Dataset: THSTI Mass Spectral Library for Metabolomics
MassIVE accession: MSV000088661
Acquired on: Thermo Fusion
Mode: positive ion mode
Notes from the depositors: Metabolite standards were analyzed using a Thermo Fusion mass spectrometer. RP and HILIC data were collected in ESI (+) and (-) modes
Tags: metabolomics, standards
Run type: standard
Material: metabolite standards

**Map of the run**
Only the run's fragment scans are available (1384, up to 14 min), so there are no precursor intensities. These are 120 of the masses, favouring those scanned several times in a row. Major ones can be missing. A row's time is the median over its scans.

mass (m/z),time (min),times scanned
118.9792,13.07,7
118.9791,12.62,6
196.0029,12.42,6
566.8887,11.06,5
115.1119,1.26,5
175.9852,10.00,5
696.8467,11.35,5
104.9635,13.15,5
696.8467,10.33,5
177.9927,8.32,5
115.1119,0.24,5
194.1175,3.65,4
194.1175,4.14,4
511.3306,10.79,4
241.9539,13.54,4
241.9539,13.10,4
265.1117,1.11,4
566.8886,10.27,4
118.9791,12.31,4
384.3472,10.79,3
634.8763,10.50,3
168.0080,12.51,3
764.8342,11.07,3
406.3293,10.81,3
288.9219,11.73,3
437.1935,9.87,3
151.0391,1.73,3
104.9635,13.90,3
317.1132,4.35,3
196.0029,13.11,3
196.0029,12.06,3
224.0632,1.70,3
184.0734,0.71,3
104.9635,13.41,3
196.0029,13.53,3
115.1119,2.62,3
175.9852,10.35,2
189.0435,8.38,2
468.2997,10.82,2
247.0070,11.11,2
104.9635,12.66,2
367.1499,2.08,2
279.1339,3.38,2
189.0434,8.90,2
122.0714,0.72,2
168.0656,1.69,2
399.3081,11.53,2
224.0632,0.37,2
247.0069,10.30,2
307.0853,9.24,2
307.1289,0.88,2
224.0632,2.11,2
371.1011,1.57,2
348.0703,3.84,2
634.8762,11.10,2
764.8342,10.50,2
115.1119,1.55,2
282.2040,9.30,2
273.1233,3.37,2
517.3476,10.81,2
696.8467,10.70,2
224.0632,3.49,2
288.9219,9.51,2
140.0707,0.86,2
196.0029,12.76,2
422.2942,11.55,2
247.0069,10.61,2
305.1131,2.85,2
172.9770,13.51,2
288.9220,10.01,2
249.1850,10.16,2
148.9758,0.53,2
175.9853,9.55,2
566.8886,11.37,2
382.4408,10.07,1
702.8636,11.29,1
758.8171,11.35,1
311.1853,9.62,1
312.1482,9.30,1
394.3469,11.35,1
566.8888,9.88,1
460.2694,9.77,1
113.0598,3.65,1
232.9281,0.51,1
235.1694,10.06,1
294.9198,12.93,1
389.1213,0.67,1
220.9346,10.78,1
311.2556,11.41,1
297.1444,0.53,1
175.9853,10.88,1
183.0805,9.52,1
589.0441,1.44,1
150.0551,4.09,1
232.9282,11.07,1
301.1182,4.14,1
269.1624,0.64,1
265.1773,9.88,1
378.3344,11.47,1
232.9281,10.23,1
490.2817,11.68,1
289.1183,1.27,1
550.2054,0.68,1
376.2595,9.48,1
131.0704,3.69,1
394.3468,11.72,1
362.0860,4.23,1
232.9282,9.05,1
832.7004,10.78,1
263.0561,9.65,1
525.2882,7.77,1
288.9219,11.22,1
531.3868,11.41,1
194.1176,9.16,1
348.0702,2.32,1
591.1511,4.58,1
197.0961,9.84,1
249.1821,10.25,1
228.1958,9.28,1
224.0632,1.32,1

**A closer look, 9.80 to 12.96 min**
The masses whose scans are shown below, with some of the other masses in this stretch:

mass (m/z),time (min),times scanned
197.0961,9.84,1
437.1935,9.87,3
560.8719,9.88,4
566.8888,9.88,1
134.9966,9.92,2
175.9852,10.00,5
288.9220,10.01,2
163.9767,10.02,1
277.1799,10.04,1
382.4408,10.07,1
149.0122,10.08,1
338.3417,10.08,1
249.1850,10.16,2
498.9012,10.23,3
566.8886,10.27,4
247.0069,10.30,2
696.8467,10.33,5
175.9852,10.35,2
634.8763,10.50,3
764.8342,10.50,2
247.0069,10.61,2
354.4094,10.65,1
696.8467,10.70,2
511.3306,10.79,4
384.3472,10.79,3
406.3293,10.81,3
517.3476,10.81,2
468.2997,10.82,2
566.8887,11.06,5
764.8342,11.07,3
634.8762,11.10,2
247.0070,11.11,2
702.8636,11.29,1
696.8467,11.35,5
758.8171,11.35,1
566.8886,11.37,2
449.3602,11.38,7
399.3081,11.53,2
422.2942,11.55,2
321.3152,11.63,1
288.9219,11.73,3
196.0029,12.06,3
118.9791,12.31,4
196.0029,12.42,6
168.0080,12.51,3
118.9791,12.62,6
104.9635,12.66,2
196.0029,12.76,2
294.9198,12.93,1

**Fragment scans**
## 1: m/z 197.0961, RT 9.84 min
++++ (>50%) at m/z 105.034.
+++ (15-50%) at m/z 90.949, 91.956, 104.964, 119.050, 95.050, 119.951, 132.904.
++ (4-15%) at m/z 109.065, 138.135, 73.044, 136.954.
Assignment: Ion C14H13O+, likely [M+H]+ of C14H12O; structure open. Much of the strong signal is not assigned to this ion.

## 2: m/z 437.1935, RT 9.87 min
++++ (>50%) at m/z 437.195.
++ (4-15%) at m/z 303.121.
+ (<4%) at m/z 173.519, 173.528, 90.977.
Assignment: Composition C24H30NaO6+; not identified further. This scan alone may not settle the call. Confidence 0.94.
Possible structures for C24H30O6 [M+Na]+ (probability): Dimethyldibenzylidene sorbitol, Cc1ccc(C2OC3COC(c4ccc(C)c(C)c4)OC3C(C(O)CO)O2)cc1C: 5%; CCc1ccc(C2OC3COC(c4ccc(CC)cc4)OC3C(C(O)CO)O2)cc1: 3%; Cc1ccc(C2OC3COC(c4ccc(C)cc4C)OC3C(C(O)CO)O2)c(C)c1: 3%; Cc1cc(C)cc(C2OC3COC(c4cc(C)cc(C)c4)OC3C(C(O)CO)O2)c1: 3%; not listed: 86%
Fragment ions: 303.121 = C15H20NaO5+; 437.195 = precursor

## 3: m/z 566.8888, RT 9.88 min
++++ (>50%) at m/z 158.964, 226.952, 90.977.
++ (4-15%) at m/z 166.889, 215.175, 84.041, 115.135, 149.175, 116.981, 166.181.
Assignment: Reads as salt cluster ion. Confidence 0.80.

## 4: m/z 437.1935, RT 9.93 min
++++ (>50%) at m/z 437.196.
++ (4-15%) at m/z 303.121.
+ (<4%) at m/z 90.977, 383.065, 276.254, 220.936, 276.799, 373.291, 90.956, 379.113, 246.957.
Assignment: Tentative composition C24H30NaO6+. Confidence 0.73.
Fragment ions: 303.121 = C15H20NaO5+; 437.196 = precursor

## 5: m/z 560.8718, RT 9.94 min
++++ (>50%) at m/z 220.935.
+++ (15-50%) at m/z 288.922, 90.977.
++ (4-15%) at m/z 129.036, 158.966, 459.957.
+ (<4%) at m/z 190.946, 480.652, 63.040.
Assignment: Reads as inorganic or metal-containing ion. Confidence 0.80.

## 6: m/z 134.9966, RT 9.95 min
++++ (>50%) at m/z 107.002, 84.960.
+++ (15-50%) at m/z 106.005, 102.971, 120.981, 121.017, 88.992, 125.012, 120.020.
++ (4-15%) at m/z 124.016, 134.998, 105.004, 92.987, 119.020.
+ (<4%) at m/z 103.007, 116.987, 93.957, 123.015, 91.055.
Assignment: Likely calcium adduct ion: CaC2H7O4+. Confidence 0.91.

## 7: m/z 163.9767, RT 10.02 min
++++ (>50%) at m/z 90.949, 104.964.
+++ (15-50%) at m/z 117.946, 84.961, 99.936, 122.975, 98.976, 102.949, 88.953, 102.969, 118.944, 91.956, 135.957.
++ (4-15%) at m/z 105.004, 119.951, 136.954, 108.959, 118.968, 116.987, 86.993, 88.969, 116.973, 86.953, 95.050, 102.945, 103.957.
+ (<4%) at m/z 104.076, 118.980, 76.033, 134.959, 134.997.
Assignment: Reads as inorganic or metal-containing ion. Confidence 0.80.

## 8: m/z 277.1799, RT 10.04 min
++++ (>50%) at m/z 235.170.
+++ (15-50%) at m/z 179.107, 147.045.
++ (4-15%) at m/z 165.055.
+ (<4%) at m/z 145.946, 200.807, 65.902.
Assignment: Composition C17H25O3+; not identified further. Confidence 0.93.
Fragment ions: 165.055 = C9H9O3+; 179.107 = C11H15O2+ (loss of C6H10O); 235.170 = C15H23O2+ (loss of C2H2O)

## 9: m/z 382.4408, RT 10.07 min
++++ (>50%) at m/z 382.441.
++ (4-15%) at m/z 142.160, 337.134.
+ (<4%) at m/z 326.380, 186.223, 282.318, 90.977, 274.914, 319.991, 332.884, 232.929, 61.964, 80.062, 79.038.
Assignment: Tentatively diheptyl(dihexyl)azanium, CCCCCCC[N+](CCCCCC)(CCCCCC)CCCCCCC or a related isomer (C26H56N, [M]+).

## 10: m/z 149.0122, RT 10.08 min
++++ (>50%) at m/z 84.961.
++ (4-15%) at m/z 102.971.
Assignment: Reads as inorganic or metal-containing ion. Confidence 0.80.

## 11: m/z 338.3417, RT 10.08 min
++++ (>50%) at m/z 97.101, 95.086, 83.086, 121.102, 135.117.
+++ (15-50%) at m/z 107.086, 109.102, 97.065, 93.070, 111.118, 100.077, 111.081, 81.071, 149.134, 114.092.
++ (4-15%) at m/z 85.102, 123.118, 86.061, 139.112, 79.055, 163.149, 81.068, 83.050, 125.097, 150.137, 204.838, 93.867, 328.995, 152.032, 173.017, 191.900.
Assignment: Ion C22H44NO+, likely [M+H]+ of C22H43NO; structure open. Confidence 0.93. Likely class: Fatty Acyls.
Fragment ions: 79.055 = C6H7+; 81.071 = C6H9+; 83.050 = C5H7O+; 83.086 = C6H11+; 85.102 = C6H13+; 86.061 = C4H8NO+; 93.070 = C7H9+; 95.086 = C7H11+; 97.065 = C6H9O+; 97.101 = C7H13+; 100.077 = C5H10NO+; 107.086 = C8H11+; 109.102 = C8H13+; 111.081 = C7H11O+; 111.118 = C8H15+; 114.092 = C6H12NO+; 121.102 = C9H13+; 123.118 = C9H15+; 125.097 = C8H13O+; 135.117 = C10H15+; 139.112 = C9H15O+

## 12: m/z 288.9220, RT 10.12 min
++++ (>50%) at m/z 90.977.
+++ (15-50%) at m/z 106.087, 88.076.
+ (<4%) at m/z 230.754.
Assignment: Reads as inorganic or metal-containing ion. Confidence 0.80.

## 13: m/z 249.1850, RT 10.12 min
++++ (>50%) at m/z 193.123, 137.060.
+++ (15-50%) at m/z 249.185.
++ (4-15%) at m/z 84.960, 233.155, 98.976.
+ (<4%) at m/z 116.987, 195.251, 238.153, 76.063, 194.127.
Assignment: Likely 3',5'-Bis(tert-butyl)-4'-hydroxyacetophenone, CC(=O)c1cc(C(C)(C)C)c(O)c(C(C)(C)C)c1 (C16H24O2, [M+H]+). Confidence 0.83.
Possible structures for C16H24O2 [M+H]+ (probability): 3',5'-Bis(tert-butyl)-4'-hydroxyacetophenone, CC(=O)c1cc(C(C)(C)C)c(O)c(C(C)(C)C)c1: 83%; 1-(3,5-dibutyl-4-hydroxyphenyl)ethanone, CCCCc1cc(C(C)=O)cc(CCCC)c1O: 4%; not listed: 13%
Fragment ions: 137.060 = C8H9O2+; 193.123 = C12H17O2+ (loss of C4H8); 233.155 = C15H21O2+ (loss of CH4); 249.185 = precursor

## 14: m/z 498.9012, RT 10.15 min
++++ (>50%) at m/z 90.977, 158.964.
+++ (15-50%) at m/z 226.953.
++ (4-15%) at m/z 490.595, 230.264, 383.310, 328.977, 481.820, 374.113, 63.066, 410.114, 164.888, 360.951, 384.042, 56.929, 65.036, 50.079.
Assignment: Reads as salt cluster ion. Confidence 0.96.

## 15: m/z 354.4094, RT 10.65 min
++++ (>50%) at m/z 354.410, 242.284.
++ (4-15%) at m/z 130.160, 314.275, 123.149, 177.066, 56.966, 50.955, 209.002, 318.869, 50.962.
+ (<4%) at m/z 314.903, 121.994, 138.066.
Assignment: Composition C24H52N+; not identified further. Confidence 0.99. Likely class: Organonitrogen compounds.
Fragment ions: 130.160 = C8H20N+; 242.284 = C16H36N+; 354.410 = precursor

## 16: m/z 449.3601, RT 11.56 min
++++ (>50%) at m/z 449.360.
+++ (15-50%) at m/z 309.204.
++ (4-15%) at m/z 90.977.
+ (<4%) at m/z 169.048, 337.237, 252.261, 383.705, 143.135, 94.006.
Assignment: Ion C26H50NaO4+, likely [M+Na]+ of C26H50O4; structure open. Confidence 0.96. Likely class: Fatty Acyls.
Possible structures for C26H50O4 [M+Na]+ (probability): bis(8-methylnonyl) hexanedioate, CC(C)CCCCCCCOC(=O)CCCCC(=O)OCCCCCCCC(C)C: 24%; bis(2-propylheptyl) hexanedioate, CCCCCC(CCC)COC(=O)CCCCC(=O)OCC(CCC)CCCCC: 13%; bis(2-ethyloctyl) hexanedioate, CCCCCCC(CC)COC(=O)CCCCC(=O)OCC(CC)CCCCCC: 5%; bis(5-methyl-2-propan-2-ylhexyl) hexanedioate, CC(C)CCC(COC(=O)CCCCC(=O)OCC(CCC(C)C)C(C)C)C(C)C: 4%; not listed: 54%
Fragment ions: 169.048 = C6H10NaO4+; 309.204 = C16H30NaO4+; 449.360 = precursor

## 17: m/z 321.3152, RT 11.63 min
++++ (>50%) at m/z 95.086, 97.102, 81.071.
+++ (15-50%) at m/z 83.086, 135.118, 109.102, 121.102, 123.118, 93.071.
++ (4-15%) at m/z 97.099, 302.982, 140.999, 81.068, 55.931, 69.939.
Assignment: Ion C22H41O+, likely [M+H]+ of C22H40O; structure open. Confidence 0.81.
Fragment ions: 81.071 = C6H9+; 83.086 = C6H11+; 93.071 = C7H9+; 95.086 = C7H11+; 97.102 = C7H13+; 109.102 = C8H13+; 121.102 = C9H13+; 123.118 = C9H15+; 135.118 = C10H15+

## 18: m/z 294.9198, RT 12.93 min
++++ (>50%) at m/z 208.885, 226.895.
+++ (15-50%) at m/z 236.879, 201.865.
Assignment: Reads as inorganic or metal-containing ion. Confidence 0.80.

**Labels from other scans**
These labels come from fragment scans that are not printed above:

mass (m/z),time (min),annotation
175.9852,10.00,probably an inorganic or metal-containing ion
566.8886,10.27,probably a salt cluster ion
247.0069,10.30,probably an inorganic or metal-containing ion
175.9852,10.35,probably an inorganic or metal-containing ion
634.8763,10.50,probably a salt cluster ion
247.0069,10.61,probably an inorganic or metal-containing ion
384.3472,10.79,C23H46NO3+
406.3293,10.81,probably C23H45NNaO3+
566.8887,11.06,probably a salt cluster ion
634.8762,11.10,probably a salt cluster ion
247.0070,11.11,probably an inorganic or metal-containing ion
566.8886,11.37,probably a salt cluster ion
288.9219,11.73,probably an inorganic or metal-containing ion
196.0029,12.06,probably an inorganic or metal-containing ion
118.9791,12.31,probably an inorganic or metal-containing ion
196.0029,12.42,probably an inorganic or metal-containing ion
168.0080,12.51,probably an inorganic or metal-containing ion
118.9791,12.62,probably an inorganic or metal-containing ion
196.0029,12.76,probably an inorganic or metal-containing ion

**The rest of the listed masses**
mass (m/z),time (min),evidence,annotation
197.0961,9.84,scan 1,probably C14H12O [M+H]+ (the spectrum may be mixed)
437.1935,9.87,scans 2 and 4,probably C24H30NaO6+
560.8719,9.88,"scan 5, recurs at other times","probably an inorganic or metal-containing ion (perhaps background, or a peak's tail)"
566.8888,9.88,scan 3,probably a salt cluster ion
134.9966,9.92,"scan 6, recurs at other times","probably a calcium adduct ion (perhaps background, or a peak's tail)"
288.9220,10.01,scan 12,probably an inorganic or metal-containing ion
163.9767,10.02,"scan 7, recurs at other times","probably an inorganic or metal-containing ion (perhaps background, or a peak's tail)"
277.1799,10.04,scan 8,C17H25O3+
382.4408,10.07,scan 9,"tentatively diheptyl(dihexyl)azanium or an isomer, C26H56N [M]+, usually a lab contaminant"
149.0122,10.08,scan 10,probably an inorganic or metal-containing ion
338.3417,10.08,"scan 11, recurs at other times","probably C22H43NO [M+H]+ (perhaps background, or a peak's tail)"
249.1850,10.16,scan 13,"likely 3',5'-Bis(tert-butyl)-4'-hydroxyacetophenone, C16H24O2 [M+H]+, usually a lab contaminant"
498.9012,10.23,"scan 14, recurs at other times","probably a salt cluster ion (perhaps background, or a peak's tail)"
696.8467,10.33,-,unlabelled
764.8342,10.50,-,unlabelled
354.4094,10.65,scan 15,C24H52N+
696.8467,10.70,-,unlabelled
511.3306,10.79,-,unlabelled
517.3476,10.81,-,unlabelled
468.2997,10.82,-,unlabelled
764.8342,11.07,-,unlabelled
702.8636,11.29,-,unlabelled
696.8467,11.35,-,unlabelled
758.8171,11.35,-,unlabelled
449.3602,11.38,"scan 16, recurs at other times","probably C26H50O4 [M+Na]+ (perhaps background, or a peak's tail)"
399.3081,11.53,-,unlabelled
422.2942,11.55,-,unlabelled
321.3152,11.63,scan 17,probably C22H40O [M+H]+
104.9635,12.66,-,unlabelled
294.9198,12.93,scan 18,probably an inorganic or metal-containing ion